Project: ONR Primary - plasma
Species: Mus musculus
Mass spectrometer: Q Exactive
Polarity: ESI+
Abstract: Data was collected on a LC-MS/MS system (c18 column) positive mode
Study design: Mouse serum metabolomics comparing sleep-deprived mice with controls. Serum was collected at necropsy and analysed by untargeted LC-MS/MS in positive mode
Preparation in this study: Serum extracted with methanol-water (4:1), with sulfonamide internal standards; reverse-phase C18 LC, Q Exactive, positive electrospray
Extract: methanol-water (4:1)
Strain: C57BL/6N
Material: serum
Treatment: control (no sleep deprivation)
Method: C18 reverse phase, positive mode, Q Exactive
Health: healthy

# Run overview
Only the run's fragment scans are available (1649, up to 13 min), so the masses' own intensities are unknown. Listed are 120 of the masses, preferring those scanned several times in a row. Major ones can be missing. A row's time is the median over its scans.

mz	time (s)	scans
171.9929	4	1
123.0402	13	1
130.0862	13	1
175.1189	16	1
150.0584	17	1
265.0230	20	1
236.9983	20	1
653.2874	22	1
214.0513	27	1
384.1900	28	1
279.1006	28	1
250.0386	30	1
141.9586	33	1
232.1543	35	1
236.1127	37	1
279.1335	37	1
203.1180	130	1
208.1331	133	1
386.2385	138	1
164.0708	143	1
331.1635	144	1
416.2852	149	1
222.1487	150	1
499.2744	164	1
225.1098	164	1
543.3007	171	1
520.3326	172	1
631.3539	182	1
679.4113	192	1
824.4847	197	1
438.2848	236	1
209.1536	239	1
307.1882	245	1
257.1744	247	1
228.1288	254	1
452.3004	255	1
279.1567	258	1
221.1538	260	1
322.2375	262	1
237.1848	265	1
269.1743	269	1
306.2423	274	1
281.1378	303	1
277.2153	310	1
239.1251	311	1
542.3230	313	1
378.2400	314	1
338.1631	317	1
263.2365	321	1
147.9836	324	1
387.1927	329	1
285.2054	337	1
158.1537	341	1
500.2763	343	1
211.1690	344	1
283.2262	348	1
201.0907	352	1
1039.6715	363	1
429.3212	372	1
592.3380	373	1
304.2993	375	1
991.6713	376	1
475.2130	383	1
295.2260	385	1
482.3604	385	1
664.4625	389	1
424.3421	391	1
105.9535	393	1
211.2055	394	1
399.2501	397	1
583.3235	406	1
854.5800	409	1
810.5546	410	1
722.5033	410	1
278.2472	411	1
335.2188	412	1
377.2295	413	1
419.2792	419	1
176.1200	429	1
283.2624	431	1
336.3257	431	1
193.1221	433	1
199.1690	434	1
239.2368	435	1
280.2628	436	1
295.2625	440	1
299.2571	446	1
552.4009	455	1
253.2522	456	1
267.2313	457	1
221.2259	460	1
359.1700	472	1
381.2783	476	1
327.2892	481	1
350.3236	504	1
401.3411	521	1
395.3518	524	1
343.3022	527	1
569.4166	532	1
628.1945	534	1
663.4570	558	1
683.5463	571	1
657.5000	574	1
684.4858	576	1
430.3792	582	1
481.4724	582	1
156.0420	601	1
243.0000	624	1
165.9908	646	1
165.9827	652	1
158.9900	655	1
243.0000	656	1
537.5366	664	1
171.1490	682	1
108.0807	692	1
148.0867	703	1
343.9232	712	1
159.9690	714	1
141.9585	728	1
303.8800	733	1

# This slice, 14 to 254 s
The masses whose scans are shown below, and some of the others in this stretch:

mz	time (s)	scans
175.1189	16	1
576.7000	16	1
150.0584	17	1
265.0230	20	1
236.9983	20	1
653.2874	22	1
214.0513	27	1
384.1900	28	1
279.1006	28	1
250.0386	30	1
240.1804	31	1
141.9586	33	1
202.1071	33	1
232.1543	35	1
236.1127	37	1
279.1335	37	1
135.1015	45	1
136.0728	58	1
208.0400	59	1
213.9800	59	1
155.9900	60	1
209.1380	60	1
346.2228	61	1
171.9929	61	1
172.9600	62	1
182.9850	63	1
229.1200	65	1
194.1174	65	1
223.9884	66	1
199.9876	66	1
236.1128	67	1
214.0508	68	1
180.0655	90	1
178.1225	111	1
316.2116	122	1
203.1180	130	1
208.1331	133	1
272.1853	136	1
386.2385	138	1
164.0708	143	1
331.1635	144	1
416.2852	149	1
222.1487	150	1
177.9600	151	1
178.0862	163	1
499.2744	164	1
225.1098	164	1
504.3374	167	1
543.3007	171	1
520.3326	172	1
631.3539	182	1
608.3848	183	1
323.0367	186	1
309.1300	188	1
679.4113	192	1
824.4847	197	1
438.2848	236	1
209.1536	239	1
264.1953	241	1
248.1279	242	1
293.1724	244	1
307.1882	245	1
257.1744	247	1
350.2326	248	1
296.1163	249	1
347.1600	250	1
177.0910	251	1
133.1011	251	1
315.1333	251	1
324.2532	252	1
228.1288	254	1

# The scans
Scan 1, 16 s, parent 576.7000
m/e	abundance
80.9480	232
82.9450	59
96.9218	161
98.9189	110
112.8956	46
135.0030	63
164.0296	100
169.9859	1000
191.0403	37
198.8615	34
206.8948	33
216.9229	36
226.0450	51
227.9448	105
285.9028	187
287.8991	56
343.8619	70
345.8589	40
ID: Likely inorganic or metal-containing ion. Estimated probability 0.80.

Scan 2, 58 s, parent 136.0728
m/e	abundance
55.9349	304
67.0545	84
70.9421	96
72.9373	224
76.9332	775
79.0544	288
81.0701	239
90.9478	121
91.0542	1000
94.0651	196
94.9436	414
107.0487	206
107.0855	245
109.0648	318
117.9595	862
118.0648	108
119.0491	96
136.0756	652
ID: Ion formula C8H10NO+; adduct and structure open.

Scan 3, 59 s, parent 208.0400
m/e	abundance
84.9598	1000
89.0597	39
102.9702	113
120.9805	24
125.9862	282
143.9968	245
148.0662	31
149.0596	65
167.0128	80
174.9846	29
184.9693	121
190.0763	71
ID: Likely calcium adduct ion: CaC7H10N3O2+. Estimated probability 0.66.

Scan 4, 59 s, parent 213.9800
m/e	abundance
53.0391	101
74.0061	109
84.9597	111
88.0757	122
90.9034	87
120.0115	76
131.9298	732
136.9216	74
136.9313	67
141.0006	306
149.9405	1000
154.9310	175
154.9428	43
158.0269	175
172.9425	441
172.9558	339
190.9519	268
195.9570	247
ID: Likely inorganic or metal-containing ion. Estimated probability 0.80.

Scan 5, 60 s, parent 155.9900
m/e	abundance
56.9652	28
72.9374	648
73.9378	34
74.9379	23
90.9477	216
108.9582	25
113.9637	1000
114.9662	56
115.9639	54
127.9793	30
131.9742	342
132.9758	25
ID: Likely inorganic or metal-containing ion. Estimated probability 0.80.

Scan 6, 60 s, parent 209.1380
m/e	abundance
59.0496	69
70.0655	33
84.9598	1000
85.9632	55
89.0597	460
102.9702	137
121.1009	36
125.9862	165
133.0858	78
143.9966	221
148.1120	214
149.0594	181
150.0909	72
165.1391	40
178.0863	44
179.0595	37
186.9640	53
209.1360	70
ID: C9H21O5+; most likely C9H20O5 as [M+H]+. No structure assigned. Some main peaks are unassigned, so the spectrum may be mixed.

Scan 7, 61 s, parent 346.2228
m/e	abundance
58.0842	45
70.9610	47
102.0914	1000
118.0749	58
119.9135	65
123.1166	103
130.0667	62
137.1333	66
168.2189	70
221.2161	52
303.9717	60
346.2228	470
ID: C17H32NO6+; most likely C17H31NO6 as [M+H]+. No structure assigned. A better scan would help confirm this. Estimated probability 0.91.
Assigned peaks: 102.0914 C5H12NO+; 123.1166 C9H15+; 137.1333 C10H17+; 346.2228 C17H32NO6+ (precursor)
Structure candidates for C17H31NO6 [M+H]+, most likely first: 14% CC1(C)CC(OC(=O)CCC(=O)OCCO)CC(C)(C)N1CCO (in silico); 5% CC1(C)CC(OCCOC(=O)CCC(=O)O)CC(C)(C)N1CCO (in silico); 81% something else

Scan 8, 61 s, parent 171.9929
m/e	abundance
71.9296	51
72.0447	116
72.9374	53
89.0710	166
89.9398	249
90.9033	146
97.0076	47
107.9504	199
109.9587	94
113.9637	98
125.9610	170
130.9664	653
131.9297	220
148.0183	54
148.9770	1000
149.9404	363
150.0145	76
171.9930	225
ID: Likely inorganic or metal-containing ion. Estimated probability 0.80.

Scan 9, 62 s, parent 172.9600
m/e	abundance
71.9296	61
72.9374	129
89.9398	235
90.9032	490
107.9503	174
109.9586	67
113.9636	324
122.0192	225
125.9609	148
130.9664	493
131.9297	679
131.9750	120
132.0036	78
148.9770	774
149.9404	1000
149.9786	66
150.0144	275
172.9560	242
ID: Likely inorganic or metal-containing ion. Estimated probability 0.80.

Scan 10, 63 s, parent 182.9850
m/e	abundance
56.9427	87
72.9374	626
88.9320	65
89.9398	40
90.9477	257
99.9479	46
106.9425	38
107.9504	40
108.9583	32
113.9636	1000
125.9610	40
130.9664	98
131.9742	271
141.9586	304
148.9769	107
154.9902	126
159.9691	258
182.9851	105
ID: Likely inorganic or metal-containing ion. Estimated probability 0.80.

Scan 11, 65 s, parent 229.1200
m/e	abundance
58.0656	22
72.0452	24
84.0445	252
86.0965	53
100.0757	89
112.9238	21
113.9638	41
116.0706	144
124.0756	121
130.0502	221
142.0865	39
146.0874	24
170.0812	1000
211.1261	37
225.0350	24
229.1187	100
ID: C10H17N2O4+; most likely C10H16N2O4 as [M+H]+. No structure assigned. Estimated probability 0.78.
Assigned peaks: 84.0445 C4H6NO+ loss of C6H11NO3; 86.0965 C5H12N+ loss of C5H5NO4; 100.0757 C5H10NO+ loss of C5H7NO3; 116.0706 C5H10NO2+ loss of C5H7NO2; 124.0756 C7H10NO+ loss of C3H7NO3; 130.0502 C5H8NO3+ loss of C5H9NO; 170.0812 C8H12NO3+ loss of C2H5NO; 229.1187 C10H17N2O4+ (precursor)

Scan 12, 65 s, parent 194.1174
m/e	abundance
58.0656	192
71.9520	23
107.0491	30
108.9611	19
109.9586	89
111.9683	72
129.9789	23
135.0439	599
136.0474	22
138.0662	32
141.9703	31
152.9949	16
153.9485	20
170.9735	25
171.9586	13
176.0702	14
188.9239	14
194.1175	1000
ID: C11H16NO2+; most likely C11H15NO2 as [M+H]+. No structure assigned. A better scan would help confirm this. Estimated probability 0.84.
Assigned peaks: 58.0656 C3H8N+ loss of C8H8O2; 107.0491 C7H7O+ loss of C4H9NO; 135.0439 C8H7O2+ loss of C3H9N; 194.1175 C11H16NO2+ (precursor)

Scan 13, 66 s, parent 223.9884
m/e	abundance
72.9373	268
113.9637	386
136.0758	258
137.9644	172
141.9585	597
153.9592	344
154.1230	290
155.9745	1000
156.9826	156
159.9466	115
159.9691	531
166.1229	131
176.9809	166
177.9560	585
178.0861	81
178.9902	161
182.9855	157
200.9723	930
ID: Likely inorganic or metal-containing ion. Estimated probability 0.80.

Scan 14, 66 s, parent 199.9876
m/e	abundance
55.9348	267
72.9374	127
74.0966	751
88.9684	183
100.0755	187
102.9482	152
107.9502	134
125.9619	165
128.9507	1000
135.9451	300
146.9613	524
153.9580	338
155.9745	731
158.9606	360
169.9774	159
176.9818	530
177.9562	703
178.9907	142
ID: Likely inorganic or metal-containing ion. Estimated probability 0.80.

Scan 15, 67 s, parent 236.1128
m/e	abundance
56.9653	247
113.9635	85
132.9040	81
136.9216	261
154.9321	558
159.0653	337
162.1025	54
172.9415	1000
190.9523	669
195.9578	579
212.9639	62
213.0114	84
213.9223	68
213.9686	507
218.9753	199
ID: Likely inorganic or metal-containing ion. Estimated probability 0.80.

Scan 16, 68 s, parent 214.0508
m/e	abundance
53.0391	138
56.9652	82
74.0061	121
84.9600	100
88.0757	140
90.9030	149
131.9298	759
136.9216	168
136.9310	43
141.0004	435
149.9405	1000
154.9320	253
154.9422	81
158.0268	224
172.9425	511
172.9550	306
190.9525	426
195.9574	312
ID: Likely metal adduct ion. Estimated probability 0.78.

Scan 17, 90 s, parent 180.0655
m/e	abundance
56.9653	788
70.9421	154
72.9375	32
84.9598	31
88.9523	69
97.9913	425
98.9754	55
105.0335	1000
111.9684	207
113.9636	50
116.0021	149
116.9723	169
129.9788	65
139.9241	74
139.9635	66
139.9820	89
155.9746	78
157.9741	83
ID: Ion formula C9H10NO3+; adduct and structure open. Some main peaks are unassigned, so the spectrum may be mixed.

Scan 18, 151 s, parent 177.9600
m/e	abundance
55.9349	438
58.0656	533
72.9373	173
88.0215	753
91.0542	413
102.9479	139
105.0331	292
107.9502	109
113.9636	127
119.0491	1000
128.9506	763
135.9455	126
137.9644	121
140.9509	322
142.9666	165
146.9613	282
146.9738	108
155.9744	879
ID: Likely inorganic or metal-containing ion. Estimated probability 0.80.

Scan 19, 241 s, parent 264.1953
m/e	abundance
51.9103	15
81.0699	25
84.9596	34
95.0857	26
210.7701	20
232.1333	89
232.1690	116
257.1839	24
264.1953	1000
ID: Ion formula probably C16H26NO2+.

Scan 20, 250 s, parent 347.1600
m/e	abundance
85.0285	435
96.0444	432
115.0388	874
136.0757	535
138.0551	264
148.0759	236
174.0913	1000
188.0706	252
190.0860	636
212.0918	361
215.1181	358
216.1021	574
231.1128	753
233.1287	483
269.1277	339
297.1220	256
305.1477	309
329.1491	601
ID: C18H23N2O5+; most likely C18H22N2O5 as [M+H]+. No structure assigned. Estimated probability 0.86.
Assigned peaks: 85.0285 C4H5O2+; 96.0444 C5H6NO+; 115.0388 C5H7O3+; 136.0757 C8H10NO+; 138.0551 C7H8NO2+; 148.0759 C9H10NO+ loss of C9H13NO4; 174.0913 C11H12NO+ loss of C7H11NO4; 188.0706 C11H10NO2+ loss of C7H13NO3; 190.0860 C11H12NO2+ loss of C7H11NO3; 212.0918 C10H14NO4+ loss of C8H9NO; 215.1181 C13H15N2O+ loss of C5H8O4; 216.1021 C13H14NO2+ loss of C5H9NO3; 231.1128 C13H15N2O2+ loss of C5H8O3; 233.1287 C13H17N2O2+ loss of C5H6O3; 269.1277 C16H17N2O2+ loss of C2H6O3; 297.1220 C17H17N2O3+; 329.1491 C18H21N2O4+ loss of H2O

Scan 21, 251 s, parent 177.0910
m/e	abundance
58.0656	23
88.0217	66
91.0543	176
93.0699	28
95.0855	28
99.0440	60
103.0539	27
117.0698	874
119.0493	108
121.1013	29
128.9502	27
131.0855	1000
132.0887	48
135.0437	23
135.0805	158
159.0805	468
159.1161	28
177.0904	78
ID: C11H13O2+; most likely C11H12O2 as [M+H]+. No structure assigned. Estimated probability 0.98.
Assigned peaks: 91.0543 C7H7+ loss of C4H6O2; 99.0440 C5H7O2+ loss of C6H6; 117.0698 C9H9+ loss of C2H4O2; 119.0493 C8H7O+ loss of C3H6O; 131.0855 C10H11+ loss of CH2O2; 135.0805 C9H11O+ loss of C2H2O; 159.0805 C11H11O+ loss of H2O; 177.0904 C11H13O2+ (precursor)

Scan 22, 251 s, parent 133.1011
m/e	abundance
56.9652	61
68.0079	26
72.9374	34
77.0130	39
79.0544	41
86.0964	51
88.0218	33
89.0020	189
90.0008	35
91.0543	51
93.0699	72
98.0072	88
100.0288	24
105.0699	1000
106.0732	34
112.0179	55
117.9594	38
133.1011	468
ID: Ion formula C10H13+; adduct and structure open. Estimated probability 1.00.
Assigned peaks: 79.0544 C6H7+ loss of C4H6; 91.0543 C7H7+ loss of C3H6; 93.0699 C7H9+ loss of C3H4; 105.0699 C8H9+ loss of C2H4; 133.1011 C10H13+ (precursor)

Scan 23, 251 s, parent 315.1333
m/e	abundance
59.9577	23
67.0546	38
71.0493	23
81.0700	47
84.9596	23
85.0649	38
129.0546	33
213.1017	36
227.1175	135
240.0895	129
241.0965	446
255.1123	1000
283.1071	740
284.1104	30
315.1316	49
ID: Ion formula C17H19N2O4+; adduct and structure open. Estimated probability 1.00.
Assigned peaks: 81.0700 C6H9+; 227.1175 C14H15N2O+ loss of C3H4O3; 240.0895 C14H12N2O2+•; 241.0965 C14H13N2O2+ loss of C3H6O2; 255.1123 C15H15N2O2+ loss of C2H4O2; 283.1071 C16H15N2O3+ loss of CH4O; 315.1316 C17H19N2O4+ (precursor)

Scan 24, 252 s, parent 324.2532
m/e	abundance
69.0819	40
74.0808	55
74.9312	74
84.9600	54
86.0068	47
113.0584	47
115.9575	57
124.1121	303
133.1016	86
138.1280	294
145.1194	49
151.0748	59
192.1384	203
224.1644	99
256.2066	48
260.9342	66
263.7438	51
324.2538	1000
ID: Ion formula C19H34NO3+; adduct and structure open. Estimated probability 0.90.
Assigned peaks: 124.1121 C8H14N+; 133.1016 C10H13+ loss of C9H21NO3; 138.1280 C9H16N+ loss of C10H18O3; 151.0748 C9H11O2+ loss of C10H23NO; 192.1384 C12H18NO+ loss of C7H16O2; 224.1644 C13H22NO2+ loss of C6H12O; 256.2066 C18H26N+; 324.2538 C19H34NO3+ (precursor)

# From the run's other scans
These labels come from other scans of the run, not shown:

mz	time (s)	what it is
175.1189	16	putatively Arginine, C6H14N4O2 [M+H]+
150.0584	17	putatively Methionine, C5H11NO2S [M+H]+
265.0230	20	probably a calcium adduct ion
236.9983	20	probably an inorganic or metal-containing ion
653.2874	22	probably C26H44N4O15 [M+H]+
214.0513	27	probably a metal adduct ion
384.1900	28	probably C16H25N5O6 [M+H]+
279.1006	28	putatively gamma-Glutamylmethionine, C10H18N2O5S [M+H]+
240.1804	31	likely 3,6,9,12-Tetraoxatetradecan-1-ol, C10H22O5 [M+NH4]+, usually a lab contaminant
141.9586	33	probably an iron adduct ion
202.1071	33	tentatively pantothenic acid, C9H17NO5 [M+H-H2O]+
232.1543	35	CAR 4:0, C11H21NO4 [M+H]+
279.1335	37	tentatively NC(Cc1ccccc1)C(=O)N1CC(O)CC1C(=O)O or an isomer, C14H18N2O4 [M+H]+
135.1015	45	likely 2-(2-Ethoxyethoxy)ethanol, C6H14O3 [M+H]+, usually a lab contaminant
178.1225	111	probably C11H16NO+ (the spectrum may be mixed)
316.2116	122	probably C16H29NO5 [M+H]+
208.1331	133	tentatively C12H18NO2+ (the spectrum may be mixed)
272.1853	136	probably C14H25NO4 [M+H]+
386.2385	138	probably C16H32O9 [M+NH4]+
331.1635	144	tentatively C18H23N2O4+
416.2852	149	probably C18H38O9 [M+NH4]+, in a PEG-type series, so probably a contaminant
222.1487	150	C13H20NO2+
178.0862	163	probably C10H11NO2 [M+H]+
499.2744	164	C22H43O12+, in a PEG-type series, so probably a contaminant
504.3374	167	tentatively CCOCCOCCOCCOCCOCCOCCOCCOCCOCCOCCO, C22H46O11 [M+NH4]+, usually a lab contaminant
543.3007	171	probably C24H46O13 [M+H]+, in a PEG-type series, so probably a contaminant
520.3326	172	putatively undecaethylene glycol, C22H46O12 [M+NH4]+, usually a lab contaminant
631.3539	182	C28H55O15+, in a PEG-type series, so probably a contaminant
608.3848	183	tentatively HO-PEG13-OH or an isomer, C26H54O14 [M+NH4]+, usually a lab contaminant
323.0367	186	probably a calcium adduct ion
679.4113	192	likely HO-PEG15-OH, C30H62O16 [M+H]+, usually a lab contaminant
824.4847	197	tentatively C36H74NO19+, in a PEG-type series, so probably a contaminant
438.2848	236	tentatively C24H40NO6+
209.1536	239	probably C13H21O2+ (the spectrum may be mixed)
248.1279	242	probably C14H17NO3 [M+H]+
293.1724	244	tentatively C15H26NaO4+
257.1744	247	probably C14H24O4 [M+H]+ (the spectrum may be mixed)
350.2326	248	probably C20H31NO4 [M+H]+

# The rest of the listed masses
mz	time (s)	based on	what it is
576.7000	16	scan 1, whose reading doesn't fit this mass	no label
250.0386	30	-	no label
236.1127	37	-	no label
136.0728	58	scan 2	probably C8H10NO+
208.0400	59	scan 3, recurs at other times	probably a calcium adduct ion (perhaps background, or a peak's tail)
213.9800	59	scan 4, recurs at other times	probably an inorganic or metal-containing ion (perhaps background, or a peak's tail)
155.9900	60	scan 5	probably an inorganic or metal-containing ion
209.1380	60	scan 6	probably C9H20O5 [M+H]+ (the spectrum may be mixed)
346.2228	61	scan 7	probably C17H31NO6 [M+H]+
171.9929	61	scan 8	probably an inorganic or metal-containing ion
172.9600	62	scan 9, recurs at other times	probably an inorganic or metal-containing ion (perhaps background, or a peak's tail)
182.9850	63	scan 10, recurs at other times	probably an inorganic or metal-containing ion (perhaps background, or a peak's tail)
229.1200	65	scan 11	probably C10H16N2O4 [M+H]+
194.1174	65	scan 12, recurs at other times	probably C11H15NO2 [M+H]+ (perhaps background, or a peak's tail)
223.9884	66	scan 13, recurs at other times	probably an inorganic or metal-containing ion (perhaps background, or a peak's tail)
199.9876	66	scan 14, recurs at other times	probably an inorganic or metal-containing ion (perhaps background, or a peak's tail)
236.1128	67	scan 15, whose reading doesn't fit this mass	no label
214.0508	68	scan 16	probably a metal adduct ion
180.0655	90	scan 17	probably C9H10NO3+ (the spectrum may be mixed)
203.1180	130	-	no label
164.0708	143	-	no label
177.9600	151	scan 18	probably an inorganic or metal-containing ion
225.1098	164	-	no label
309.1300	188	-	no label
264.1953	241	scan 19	tentatively C16H26NO2+
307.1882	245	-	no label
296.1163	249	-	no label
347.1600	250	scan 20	probably C18H22N2O5 [M+H]+
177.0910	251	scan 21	probably C11H12O2 [M+H]+
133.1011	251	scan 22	C10H13+
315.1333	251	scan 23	C17H19N2O4+
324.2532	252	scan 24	C19H34NO3+
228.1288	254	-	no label